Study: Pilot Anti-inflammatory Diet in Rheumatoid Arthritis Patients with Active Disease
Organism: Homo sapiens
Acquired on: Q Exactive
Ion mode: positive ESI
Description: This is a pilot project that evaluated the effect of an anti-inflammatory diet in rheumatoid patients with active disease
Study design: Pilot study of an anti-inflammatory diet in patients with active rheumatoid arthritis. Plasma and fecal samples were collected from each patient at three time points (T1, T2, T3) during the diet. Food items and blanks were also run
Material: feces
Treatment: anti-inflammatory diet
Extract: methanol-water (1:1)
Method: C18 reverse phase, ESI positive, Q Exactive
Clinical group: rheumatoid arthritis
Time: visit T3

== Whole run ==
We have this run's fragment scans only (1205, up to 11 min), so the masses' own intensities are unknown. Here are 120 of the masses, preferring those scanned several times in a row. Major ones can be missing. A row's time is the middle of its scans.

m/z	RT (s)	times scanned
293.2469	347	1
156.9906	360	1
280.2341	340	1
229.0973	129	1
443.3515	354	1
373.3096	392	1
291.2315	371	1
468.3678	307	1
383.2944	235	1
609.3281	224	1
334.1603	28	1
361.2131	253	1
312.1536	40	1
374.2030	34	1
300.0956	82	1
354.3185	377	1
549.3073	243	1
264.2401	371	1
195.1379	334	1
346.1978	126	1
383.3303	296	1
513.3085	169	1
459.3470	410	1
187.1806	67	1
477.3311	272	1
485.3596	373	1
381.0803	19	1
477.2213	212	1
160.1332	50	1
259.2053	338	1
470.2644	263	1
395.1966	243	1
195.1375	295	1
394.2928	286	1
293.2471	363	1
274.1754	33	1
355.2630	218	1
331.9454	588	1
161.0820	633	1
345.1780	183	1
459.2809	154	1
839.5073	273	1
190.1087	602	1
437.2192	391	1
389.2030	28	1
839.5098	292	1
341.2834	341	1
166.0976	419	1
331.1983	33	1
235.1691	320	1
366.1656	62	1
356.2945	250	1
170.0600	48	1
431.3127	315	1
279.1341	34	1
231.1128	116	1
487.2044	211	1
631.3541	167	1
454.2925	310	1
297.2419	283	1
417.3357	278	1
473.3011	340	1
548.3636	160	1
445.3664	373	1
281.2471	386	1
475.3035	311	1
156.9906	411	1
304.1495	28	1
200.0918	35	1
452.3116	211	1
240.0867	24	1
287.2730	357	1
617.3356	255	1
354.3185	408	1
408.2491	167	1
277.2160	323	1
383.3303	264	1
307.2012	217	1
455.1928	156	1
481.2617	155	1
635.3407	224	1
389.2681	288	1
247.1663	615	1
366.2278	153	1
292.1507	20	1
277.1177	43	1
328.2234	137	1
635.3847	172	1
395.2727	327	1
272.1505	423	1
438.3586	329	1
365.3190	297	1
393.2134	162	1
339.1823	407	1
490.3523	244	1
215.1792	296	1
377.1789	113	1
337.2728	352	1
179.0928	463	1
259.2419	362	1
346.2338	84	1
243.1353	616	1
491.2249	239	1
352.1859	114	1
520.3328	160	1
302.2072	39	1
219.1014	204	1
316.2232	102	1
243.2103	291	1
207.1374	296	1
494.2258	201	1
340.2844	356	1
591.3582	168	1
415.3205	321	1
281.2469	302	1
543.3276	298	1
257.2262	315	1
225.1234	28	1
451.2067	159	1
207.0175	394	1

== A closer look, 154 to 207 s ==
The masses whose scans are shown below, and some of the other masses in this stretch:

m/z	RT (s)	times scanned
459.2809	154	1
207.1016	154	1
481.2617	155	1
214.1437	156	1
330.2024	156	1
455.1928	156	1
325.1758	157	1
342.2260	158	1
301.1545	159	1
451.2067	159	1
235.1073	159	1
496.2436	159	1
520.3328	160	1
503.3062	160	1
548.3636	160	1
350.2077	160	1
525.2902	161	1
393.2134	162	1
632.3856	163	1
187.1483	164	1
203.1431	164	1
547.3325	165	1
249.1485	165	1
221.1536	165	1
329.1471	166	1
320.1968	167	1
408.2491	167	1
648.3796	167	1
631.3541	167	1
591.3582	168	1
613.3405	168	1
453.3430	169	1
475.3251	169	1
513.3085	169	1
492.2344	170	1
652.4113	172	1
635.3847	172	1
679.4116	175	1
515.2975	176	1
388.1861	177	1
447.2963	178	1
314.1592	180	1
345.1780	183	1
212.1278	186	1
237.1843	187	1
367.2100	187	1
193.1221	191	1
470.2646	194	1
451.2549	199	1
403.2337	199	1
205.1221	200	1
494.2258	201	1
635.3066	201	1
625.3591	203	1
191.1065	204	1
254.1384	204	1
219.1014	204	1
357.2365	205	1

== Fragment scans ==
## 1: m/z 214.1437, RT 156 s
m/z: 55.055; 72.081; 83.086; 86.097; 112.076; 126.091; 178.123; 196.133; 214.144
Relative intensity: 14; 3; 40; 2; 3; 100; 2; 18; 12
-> Ion formula C11H20NO3+; adduct and structure open. Estimated probability 1.00.
Peaks:
  214.144 C11H20NO3+ (precursor)
  196.133 C11H18NO2+
  126.091 C7H12NO+
  83.086 C6H11+
  55.055 C4H7+

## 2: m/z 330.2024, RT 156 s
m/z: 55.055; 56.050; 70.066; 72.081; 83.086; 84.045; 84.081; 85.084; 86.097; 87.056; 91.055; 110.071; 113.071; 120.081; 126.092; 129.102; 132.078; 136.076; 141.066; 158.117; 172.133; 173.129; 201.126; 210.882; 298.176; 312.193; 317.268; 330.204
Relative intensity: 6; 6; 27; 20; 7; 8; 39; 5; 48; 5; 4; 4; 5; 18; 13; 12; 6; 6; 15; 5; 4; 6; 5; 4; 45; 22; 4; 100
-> Precursor ion composition C15H28N3O5+; no structure assigned.
Peaks:
  330.204 C15H28N3O5+ (precursor)
  312.193 C15H26N3O4+
  298.176 C14H24N3O4+
  173.129 C8H17N2O2+
  172.133 C9H18NO2+
  158.117 C8H16NO2+
  141.066 C6H9N2O2+
  136.076 C8H10NO+
  132.078 C4H10N3O2+
  129.102 C6H13N2O+
  126.092 C7H12NO+
  120.081 C8H10N+
  113.071 C5H9N2O+
  110.071 C5H8N3+
  91.055 C7H7+
  87.056 C3H7N2O+
  86.097 C5H12N+
  84.081 C5H10N+
  84.045 C4H6NO+
  83.086 C6H11+
  72.081 C4H10N+
  70.066 C4H8N+
  56.050 C3H6N+
  55.055 C4H7+

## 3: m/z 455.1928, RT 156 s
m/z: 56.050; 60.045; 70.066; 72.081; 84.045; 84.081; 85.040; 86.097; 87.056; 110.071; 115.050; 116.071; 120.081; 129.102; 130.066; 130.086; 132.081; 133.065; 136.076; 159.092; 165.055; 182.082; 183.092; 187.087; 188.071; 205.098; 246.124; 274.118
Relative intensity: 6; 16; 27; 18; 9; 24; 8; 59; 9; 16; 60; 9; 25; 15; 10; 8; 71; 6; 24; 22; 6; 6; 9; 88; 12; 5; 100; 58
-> Likely NC(CO)C(=O)NC(Cc1c[nH]c2ccccc12)C(=O)NC(Cc1ccc(O)cc1)C(=O)O or a close isomer (C23H26N4O6, [M+H]+). Estimated probability 0.77.
Peaks:
  274.118 C14H16N3O3+
  246.124 C13H16N3O2+
  205.098 C11H13N2O2+
  188.071 C11H10NO2+
  187.087 C11H11N2O+
  183.092 C12H11N2+
  182.082 C9H12NO3+
  165.055 C9H9O3+
  159.092 C10H11N2+
  136.076 C8H10NO+
  133.065 C9H9O+
  132.081 C9H10N+
  130.086 C6H12NO2+
  130.066 C9H8N+
  129.102 C6H13N2O+
  120.081 C8H10N+
  116.071 C5H10NO2+
  115.050 C4H7N2O2+
  110.071 C5H8N3+
  87.056 C3H7N2O+
  86.097 C5H12N+
  85.040 C3H5N2O+
  84.081 C5H10N+
  84.045 C4H6NO+
  72.081 C4H10N+
  70.066 C4H8N+
  60.045 C2H6NO+
  56.050 C3H6N+

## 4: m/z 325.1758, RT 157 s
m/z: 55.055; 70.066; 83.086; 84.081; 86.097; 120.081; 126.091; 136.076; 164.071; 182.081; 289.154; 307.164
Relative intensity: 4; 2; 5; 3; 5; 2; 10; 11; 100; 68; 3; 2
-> Best ion formula, uncertain: C16H25N2O5+. Another ion of the same compound would help confirm this. Estimated probability 0.77.
Peaks:
  182.081 C9H12NO3+
  164.071 C9H10NO2+
  136.076 C8H10NO+
  126.091 C7H12NO+
  86.097 C5H12N+
  83.086 C6H11+

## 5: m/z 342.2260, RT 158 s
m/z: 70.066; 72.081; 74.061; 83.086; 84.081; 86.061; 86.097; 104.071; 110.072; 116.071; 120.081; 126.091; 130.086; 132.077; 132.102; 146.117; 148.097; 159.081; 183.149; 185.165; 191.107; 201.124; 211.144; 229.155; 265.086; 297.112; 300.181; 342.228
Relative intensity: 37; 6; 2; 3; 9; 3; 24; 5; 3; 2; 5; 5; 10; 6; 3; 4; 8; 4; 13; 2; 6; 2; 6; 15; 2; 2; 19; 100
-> Formula candidates: C18H32NO5+, score 0.10. Mass differences fit C3H6 to 300.181. Small ions: 148.097 C6H14NO3+, 132.102 C6H14NO2+, 130.086 C6H12NO2+, 120.081 C8H10N+, 116.071 C5H10NO2+, 104.071 C4H10NO2+, 86.097 C5H12N+, 86.061 C4H8NO+, 84.081 C5H10N+, 83.086 C6H11+, 74.061 C3H8NO+, 72.081 C4H10N+, 70.066 C4H8N+. Commonly read as 86.097 (leucine or isoleucine immonium), 84.081 (lysine or pipecolate immonium), 70.066 (proline immonium), though other structures fit.

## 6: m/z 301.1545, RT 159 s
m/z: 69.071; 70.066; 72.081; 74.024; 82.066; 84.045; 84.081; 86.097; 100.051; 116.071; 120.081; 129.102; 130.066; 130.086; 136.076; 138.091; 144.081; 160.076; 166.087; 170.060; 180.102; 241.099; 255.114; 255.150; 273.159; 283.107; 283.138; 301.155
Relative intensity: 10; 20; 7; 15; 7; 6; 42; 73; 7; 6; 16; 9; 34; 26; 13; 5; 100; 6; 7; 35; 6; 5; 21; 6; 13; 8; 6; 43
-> Ion formula C17H21N2O3+; adduct and structure open. Estimated probability 0.99.
Peaks:
  301.155 C17H21N2O3+ (precursor)
  273.159 C16H21N2O2+
  255.150 C16H19N2O+
  255.114 C15H15N2O2+
  180.102 C10H14NO2+
  170.060 C11H8NO+
  166.087 C9H12NO2+
  160.076 C10H10NO+
  144.081 C10H10N+
  138.091 C8H12NO+
  136.076 C8H10NO+
  130.086 C6H12NO2+
  130.066 C9H8N+
  129.102 C6H13N2O+
  120.081 C8H10N+
  116.071 C5H10NO2+
  86.097 C5H12N+
  84.081 C5H10N+
  84.045 C4H6NO+
  82.066 C5H8N+
  74.024 C2H4NO2+
  72.081 C4H10N+
  70.066 C4H8N+
  69.071 C5H9+

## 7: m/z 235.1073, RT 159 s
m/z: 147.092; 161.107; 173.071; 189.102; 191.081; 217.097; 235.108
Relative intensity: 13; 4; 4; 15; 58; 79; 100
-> Ion formula C12H15N2O3+; adduct and structure open. Estimated probability 1.00.
Peaks:
  235.108 C12H15N2O3+ (precursor)
  217.097 C12H13N2O2+
  191.081 C10H11N2O2+
  189.102 C11H13N2O+
  173.071 C10H9N2O+
  161.107 C10H13N2+
  147.092 C9H11N2+

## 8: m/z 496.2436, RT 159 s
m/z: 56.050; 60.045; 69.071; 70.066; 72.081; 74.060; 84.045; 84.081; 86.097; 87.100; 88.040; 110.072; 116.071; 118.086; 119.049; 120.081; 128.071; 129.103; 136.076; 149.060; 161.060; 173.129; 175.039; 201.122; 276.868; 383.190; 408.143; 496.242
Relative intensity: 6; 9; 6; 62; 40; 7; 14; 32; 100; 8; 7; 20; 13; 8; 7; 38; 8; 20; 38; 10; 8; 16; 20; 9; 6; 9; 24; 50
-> Best ion formula, uncertain: C27H34N3O6+. Estimated probability 0.57.
Ranked candidates for C27H33N3O6 [M+H]+:
  0.09 COc1c2ccc(c1OC)Oc1cc(ccc1O)C=CC(=O)NCCCNCCCCNC(=O)C=C2
  0.05 COc1cc2cc(OC)c1C=CC(=O)NCCCCNCCCNC(=O)C=Cc1ccc(O)c(c1)O2
  0.04 COc1cc2ccc1Oc1cc(cc(OC)c1O)C=CC(=O)NCCCCNCCCNC(=O)C=C2 (in silico)
  0.82 something else
Peaks:
  496.242 C27H34N3O6+ (precursor)
  408.143 C23H22NO6+
  175.039 C10H7O3+
  173.129 C8H17N2O2+
  161.060 C10H9O2+
  149.060 C9H9O2+
  136.076 C8H10NO+
  129.103 C6H13N2O+
  128.071 C6H10NO2+
  120.081 C8H10N+
  119.049 C8H7O+
  118.086 C5H12NO2+
  116.071 C5H10NO2+
  110.072 C5H8N3+
  88.040 C3H6NO2+
  86.097 C5H12N+
  84.081 C5H10N+
  84.045 C4H6NO+
  74.060 C3H8NO+
  72.081 C4H10N+
  70.066 C4H8N+
  69.071 C5H9+
  60.045 C2H6NO+
  56.050 C3H6N+

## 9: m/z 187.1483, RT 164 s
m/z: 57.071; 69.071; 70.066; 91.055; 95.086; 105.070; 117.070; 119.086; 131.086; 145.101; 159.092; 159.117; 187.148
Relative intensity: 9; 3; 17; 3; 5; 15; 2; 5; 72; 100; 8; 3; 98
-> Level 4: C14H19+.
Peaks:
  187.148 C14H19+ (precursor)
  145.101 C11H13+
  131.086 C10H11+
  119.086 C9H11+
  105.070 C8H9+
  95.086 C7H11+
  57.071 C4H9+

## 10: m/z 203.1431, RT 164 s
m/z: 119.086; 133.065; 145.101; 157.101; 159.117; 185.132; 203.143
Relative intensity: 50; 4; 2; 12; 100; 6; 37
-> Ion formula C14H19O+; adduct and structure open. Estimated probability 0.99.
Peaks:
  203.143 C14H19O+ (precursor)
  185.132 C14H17+
  159.117 C12H15+
  157.101 C12H13+
  119.086 C9H11+

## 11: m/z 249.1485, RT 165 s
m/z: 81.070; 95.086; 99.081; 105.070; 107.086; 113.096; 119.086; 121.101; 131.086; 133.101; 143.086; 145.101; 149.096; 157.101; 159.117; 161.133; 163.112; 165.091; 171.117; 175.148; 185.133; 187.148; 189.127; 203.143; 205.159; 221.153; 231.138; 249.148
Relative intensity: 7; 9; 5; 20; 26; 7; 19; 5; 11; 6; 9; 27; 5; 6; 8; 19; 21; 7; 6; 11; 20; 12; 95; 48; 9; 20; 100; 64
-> Ion formula C15H21O3+; adduct and structure open. Estimated probability 1.00. Likely class: Prenol lipids.
Peaks:
  249.148 C15H21O3+ (precursor)
  231.138 C15H19O2+
  221.153 C14H21O2+
  205.159 C14H21O+
  203.143 C14H19O+
  189.127 C13H17O+
  187.148 C14H19+
  185.133 C14H17+
  175.148 C13H19+
  171.117 C13H15+
  165.091 C10H13O2+
  163.112 C11H15O+
  161.133 C12H17+
  159.117 C12H15+
  157.101 C12H13+
  149.096 C10H13O+
  145.101 C11H13+
  143.086 C11H11+
  133.101 C10H13+
  131.086 C10H11+
  121.101 C9H13+
  119.086 C9H11+
  113.096 C7H13O+
  107.086 C8H11+
  105.070 C8H9+
  99.081 C6H11O+
  95.086 C7H11+
  81.070 C6H9+

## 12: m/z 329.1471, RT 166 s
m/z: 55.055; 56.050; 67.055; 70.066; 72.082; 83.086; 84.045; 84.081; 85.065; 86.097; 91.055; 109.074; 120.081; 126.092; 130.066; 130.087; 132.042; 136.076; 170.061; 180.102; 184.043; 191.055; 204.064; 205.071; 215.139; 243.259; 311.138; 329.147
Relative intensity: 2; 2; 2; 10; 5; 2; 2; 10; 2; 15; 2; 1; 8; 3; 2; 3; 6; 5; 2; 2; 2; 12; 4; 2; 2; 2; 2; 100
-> Ion formula C16H22N2NaO4+; adduct and structure open. Another ion of the same compound would help confirm this. Estimated probability 0.95.
Peaks:
  329.147 C16H22N2NaO4+ (precursor)
  311.138 C16H20N2NaO3+
  215.139 C10H19N2O3+
  205.071 C9H12NNaO3+•
  204.064 C9H11NNaO3+
  191.055 C8H10NNaO3+•
  180.102 C10H14NO2+
  170.061 C11H8NO+
  136.076 C8H10NO+
  132.042 C6H7NNaO+
  130.087 C6H12NO2+
  130.066 C9H8N+
  126.092 C7H12NO+
  120.081 C8H10N+
  109.074 C4H10N2Na+
  91.055 C7H7+
  86.097 C5H12N+
  85.065 C5H9O+
  84.081 C5H10N+
  84.045 C4H6NO+
  83.086 C6H11+
  72.082 C4H10N+
  70.066 C4H8N+
  67.055 C5H7+
  56.050 C3H6N+
  55.055 C4H7+

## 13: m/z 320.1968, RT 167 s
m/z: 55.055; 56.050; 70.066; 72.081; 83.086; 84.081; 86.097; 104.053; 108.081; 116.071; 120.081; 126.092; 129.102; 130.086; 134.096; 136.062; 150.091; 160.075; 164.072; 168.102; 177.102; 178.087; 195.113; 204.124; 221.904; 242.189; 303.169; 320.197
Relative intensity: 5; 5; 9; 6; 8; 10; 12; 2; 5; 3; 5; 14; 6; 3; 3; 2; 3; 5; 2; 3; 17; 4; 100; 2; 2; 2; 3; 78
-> Best ion formula, uncertain: C17H26N3O3+. Another ion of the same compound would help confirm this. Estimated probability 0.82.
Peaks:
  320.197 C17H26N3O3+ (precursor)
  195.113 C10H15N2O2+
  177.102 C10H13N2O+
  160.075 C10H10NO+
  129.102 C6H13N2O+
  126.092 C7H12NO+
  120.081 C8H10N+
  108.081 C7H10N+
  86.097 C5H12N+
  84.081 C5H10N+
  83.086 C6H11+
  72.081 C4H10N+
  70.066 C4H8N+
  56.050 C3H6N+
  55.055 C4H7+

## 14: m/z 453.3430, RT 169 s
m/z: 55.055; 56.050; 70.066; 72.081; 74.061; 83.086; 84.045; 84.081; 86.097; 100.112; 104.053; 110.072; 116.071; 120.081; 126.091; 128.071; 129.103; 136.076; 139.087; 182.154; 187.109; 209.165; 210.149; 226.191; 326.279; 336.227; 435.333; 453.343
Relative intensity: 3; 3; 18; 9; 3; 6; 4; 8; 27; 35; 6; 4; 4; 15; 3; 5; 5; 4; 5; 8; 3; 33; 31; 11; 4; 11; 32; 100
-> Ion formula C24H45N4O4+; adduct and structure open. Estimated probability 1.00.
Peaks:
  453.343 C24H45N4O4+ (precursor)
  435.333 C24H43N4O3+
  226.191 C12H24N3O+
  210.149 C12H20NO2+
  209.165 C12H21N2O+
  187.109 C8H15N2O3+
  182.154 C11H20NO+
  139.087 C7H11N2O+
  136.076 C8H10NO+
  129.103 C6H13N2O+
  128.071 C6H10NO2+
  126.091 C7H12NO+
  120.081 C8H10N+
  116.071 C5H10NO2+
  110.072 C5H8N3+
  100.112 C6H14N+
  86.097 C5H12N+
  84.081 C5H10N+
  84.045 C4H6NO+
  83.086 C6H11+
  74.061 C3H8NO+
  72.081 C4H10N+
  70.066 C4H8N+
  56.050 C3H6N+
  55.055 C4H7+

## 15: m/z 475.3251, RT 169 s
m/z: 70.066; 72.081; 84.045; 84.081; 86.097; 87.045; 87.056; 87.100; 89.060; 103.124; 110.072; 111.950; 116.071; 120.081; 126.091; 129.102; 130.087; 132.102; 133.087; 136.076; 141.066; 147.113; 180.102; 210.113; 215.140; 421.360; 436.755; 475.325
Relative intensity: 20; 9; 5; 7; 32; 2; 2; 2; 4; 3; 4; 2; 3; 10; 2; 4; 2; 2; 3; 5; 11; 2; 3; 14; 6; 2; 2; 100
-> Tentatively O=C1CCCCC(=O)NCCCCCCNC(=O)CCCCC(=O)NCCCCCCN1 (C24H44N4O4, [M+Na]+). Estimated probability 0.63. Likely class: Lactams. Another ion of the same compound would help confirm this.
Peaks:
  475.325 C24H44N4NaO4+ (precursor)
  215.140 C10H19N2O3+
  210.113 C11H16NO3+
  180.102 C10H14NO2+
  147.113 C6H15N2O2+
  141.066 C6H9N2O2+
  136.076 C8H10NO+
  132.102 C6H14NO2+
  130.087 C6H12NO2+
  129.102 C6H13N2O+
  126.091 C7H12NO+
  120.081 C8H10N+
  116.071 C5H10NO2+
  110.072 C5H8N3+
  103.124 C5H15N2+
  87.056 C3H7N2O+
  87.045 C4H7O2+
  86.097 C5H12N+
  84.081 C5H10N+
  84.045 C4H6NO+
  72.081 C4H10N+
  70.066 C4H8N+

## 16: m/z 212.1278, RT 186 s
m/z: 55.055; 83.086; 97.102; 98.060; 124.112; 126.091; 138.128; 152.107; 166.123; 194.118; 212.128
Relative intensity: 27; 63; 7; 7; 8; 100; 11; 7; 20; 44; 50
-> Ion formula C11H18NO3+; adduct and structure open. Estimated probability 1.00.
Peaks:
  212.128 C11H18NO3+ (precursor)
  194.118 C11H16NO2+
  166.123 C10H16NO+
  152.107 C9H14NO+
  138.128 C9H16N+
  126.091 C7H12NO+
  124.112 C8H14N+
  98.060 C5H8NO+
  97.102 C7H13+
  83.086 C6H11+
  55.055 C4H7+

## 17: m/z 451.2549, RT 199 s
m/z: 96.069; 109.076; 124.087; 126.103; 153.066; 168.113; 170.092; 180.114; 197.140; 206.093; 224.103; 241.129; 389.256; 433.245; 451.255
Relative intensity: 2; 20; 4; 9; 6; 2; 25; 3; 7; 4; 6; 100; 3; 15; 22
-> Likely formula C22H34N4O6 ([M+H]+, ion C22H35N4O6+). Estimated probability 0.82.
Peaks:
  451.255 C22H35N4O6+ (precursor)
  433.245 C22H33N4O5+
  241.129 C10H17N4O3+
  224.103 C10H14N3O3+
  197.140 C9H17N4O+
  170.092 C7H12N3O2+
  153.066 C7H9N2O2+
  126.103 C6H12N3+
  109.076 C6H9N2+

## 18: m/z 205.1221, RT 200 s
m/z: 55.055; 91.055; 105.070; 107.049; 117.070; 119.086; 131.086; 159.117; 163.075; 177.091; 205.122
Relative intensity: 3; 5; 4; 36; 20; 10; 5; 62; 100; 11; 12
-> Ion formula C13H17O2+; adduct and structure open. Estimated probability 1.00.
Peaks:
  205.122 C13H17O2+ (precursor)
  177.091 C11H13O2+
  163.075 C10H11O2+
  159.117 C12H15+
  131.086 C10H11+
  119.086 C9H11+
  117.070 C9H9+
  107.049 C7H7O+
  91.055 C7H7+

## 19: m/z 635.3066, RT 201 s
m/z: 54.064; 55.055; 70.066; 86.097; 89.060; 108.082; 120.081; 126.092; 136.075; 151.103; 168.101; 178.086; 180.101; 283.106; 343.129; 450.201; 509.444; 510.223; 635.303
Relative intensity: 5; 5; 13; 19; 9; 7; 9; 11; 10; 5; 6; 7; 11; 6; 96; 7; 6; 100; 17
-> Likely formula C34H42N4O8 ([M+H]+, ion C34H43N4O8+). Estimated probability 0.94. Likely class: Tetrapyrroles and derivatives.
Peaks:
  635.303 C34H43N4O8+ (precursor)
  510.223 C27H32N3O7+
  450.201 C25H28N3O5+
  343.129 C18H19N2O5+
  180.101 C10H14NO2+
  178.086 C10H12NO2+
  136.075 C8H10NO+
  126.092 C7H12NO+
  120.081 C8H10N+
  108.082 C7H10N+
  86.097 C5H12N+
  70.066 C4H8N+
  55.055 C4H7+

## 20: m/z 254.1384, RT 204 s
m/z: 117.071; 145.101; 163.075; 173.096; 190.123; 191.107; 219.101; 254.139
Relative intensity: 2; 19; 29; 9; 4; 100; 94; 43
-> C13H16O4, seen as [M+NH4]+; assigned to Ibuprofen carboxy acid, CC(Cc1ccc(C(C)C(=O)O)cc1)C(=O)O. Estimated probability 0.91. Likely class: Phenylpropanoic acids.
Ranked candidates for C13H16O4 [M+NH4]+:
  0.91 Ibuprofen carboxy acid, CC(Cc1ccc(C(C)C(=O)O)cc1)C(=O)O
  0.09 something else
Peaks:
  254.139 C13H20NO4+ (precursor)
  219.101 C13H15O3+
  191.107 C12H15O2+
  190.123 C12H16NO+
  173.096 C12H13O+
  163.075 C10H11O2+
  145.101 C11H13+

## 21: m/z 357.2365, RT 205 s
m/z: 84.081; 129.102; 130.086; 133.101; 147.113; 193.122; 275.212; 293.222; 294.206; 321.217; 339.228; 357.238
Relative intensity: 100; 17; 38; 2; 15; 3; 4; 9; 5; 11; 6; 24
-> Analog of FA 10:1 amide of lysine; mass difference +58.0055, +C2H2O2. So [M+H]+ of C18H32N2O5. The formula is firmer than the structure.
Peaks:
  357.238 C18H33N2O5+ (precursor)
  339.228 C18H31N2O4+
  321.217 C18H29N2O3+
  294.206 C17H28NO3+
  193.122 C12H17O2+
  147.113 C6H15N2O2+
  130.086 C6H12NO2+
  129.102 C6H13N2O+
  84.081 C5H10N+

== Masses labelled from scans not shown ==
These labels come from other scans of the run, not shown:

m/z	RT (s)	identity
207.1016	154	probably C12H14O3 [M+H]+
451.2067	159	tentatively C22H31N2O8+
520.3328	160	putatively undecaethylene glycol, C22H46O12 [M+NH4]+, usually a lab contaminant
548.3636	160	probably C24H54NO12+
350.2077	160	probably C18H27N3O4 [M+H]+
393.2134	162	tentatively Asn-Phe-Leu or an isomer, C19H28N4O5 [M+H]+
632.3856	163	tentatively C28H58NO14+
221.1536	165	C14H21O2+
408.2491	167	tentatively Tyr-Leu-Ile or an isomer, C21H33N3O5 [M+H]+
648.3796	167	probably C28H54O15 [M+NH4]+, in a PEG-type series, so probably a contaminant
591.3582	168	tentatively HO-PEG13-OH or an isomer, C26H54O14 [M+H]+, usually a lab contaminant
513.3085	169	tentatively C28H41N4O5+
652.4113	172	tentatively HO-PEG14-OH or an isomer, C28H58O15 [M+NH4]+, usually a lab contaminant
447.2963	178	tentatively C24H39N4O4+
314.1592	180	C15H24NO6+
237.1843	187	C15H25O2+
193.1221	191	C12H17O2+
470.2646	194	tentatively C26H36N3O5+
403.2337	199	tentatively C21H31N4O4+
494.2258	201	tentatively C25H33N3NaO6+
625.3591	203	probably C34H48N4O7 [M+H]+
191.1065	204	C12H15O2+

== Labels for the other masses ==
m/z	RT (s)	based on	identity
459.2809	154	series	likely an ethoxylated polymer, in a series 44.026 Da apart in neutral mass
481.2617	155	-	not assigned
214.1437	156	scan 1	C11H20NO3+
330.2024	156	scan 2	C15H28N3O5+
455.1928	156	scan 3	likely NC(CO)C(=O)NC(Cc1c[nH]c2ccccc12)C(=O)NC(Cc1ccc(O)cc1)C(=O)O or an isomer, C23H26N4O6 [M+H]+
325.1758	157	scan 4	tentatively C16H25N2O5+
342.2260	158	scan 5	not assigned
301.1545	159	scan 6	C17H21N2O3+
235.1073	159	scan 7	C12H15N2O3+
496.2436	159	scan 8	tentatively C27H34N3O6+
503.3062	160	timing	probably [M+H]+ of the molecule that gives 520.3328 (putatively undecaethylene glycol), usually a lab contaminant
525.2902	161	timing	probably [M+Na]+ of the molecule that gives 520.3328 (putatively undecaethylene glycol), usually a lab contaminant
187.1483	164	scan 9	C14H19+
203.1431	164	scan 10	C14H19O+
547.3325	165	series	likely an ethoxylated polymer, in a series 44.026 Da apart in neutral mass
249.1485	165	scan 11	C15H21O3+
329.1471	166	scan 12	probably C16H22N2NaO4+
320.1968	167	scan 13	tentatively C17H26N3O3+
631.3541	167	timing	probably [M+H]+ of the molecule that gives 648.3796 (C28H54O15), in a PEG-type series, so probably a contaminant
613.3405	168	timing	probably [M+Na]+ of the molecule that gives 591.3582 (tentatively HO-PEG13-OH or an isomer), usually a lab contaminant
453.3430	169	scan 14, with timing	probably [M+H]+ of the molecule that gives 475.3251 (tentatively O=C1CCCCC(=O)NCCCCCCNC(=O)CCCCC(=O)NCCCCCCN1), usually a lab contaminant
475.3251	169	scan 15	tentatively O=C1CCCCC(=O)NCCCCCCNC(=O)CCCCC(=O)NCCCCCCN1, C24H44N4O4 [M+Na]+, usually a lab contaminant
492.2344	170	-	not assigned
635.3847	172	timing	probably [M+H]+ of the molecule that gives 652.4113 (tentatively HO-PEG14-OH or an isomer), usually a lab contaminant
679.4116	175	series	likely an ethoxylated polymer, in a series 44.026 Da apart in neutral mass
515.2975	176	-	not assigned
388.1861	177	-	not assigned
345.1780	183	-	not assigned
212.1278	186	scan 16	C11H18NO3+
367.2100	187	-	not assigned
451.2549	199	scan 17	probably C22H34N4O6 [M+H]+
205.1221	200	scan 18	C13H17O2+
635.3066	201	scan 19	probably C34H42N4O8 [M+H]+
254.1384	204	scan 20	Ibuprofen carboxy acid, C13H16O4 [M+NH4]+
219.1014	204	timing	probably [M+H-H2O]+ of the molecule that gives 254.1384 (Ibuprofen carboxy acid)
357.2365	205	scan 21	probably C18H32N2O5 [M+H]+

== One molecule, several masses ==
- At 160 s, 3 masses probably come from one molecule, putatively undecaethylene glycol (C22H46O12), usually a lab contaminant: 520.3328 [M+NH4]+, 503.3062 [M+H]+ and 525.2902 [M+Na]+.
- At 167 s, 2 masses probably come from one molecule, C28H54O15, in a PEG-type series, so probably a contaminant: 648.3796 [M+NH4]+ and 631.3541 [M+H]+.
- At 168 s, 2 masses probably come from one molecule, tentatively HO-PEG13-OH or an isomer (C26H54O14), usually a lab contaminant: 591.3582 [M+H]+ and 613.3405 [M+Na]+.
- At 169 s, 2 masses probably come from one molecule, tentatively O=C1CCCCC(=O)NCCCCCCNC(=O)CCCCC(=O)NCCCCCCN1 (C24H44N4O4), usually a lab contaminant: 475.3251 [M+Na]+ and 453.3430 [M+H]+.
- At 172 s, 2 masses probably come from one molecule, tentatively HO-PEG14-OH or an isomer (C28H58O15), usually a lab contaminant: 652.4113 [M+NH4]+ and 635.3847 [M+H]+.
- At 204 s, 2 masses probably come from one molecule, Ibuprofen carboxy acid (C13H16O4): 254.1384 [M+NH4]+ and 219.1014 [M+H-H2O]+.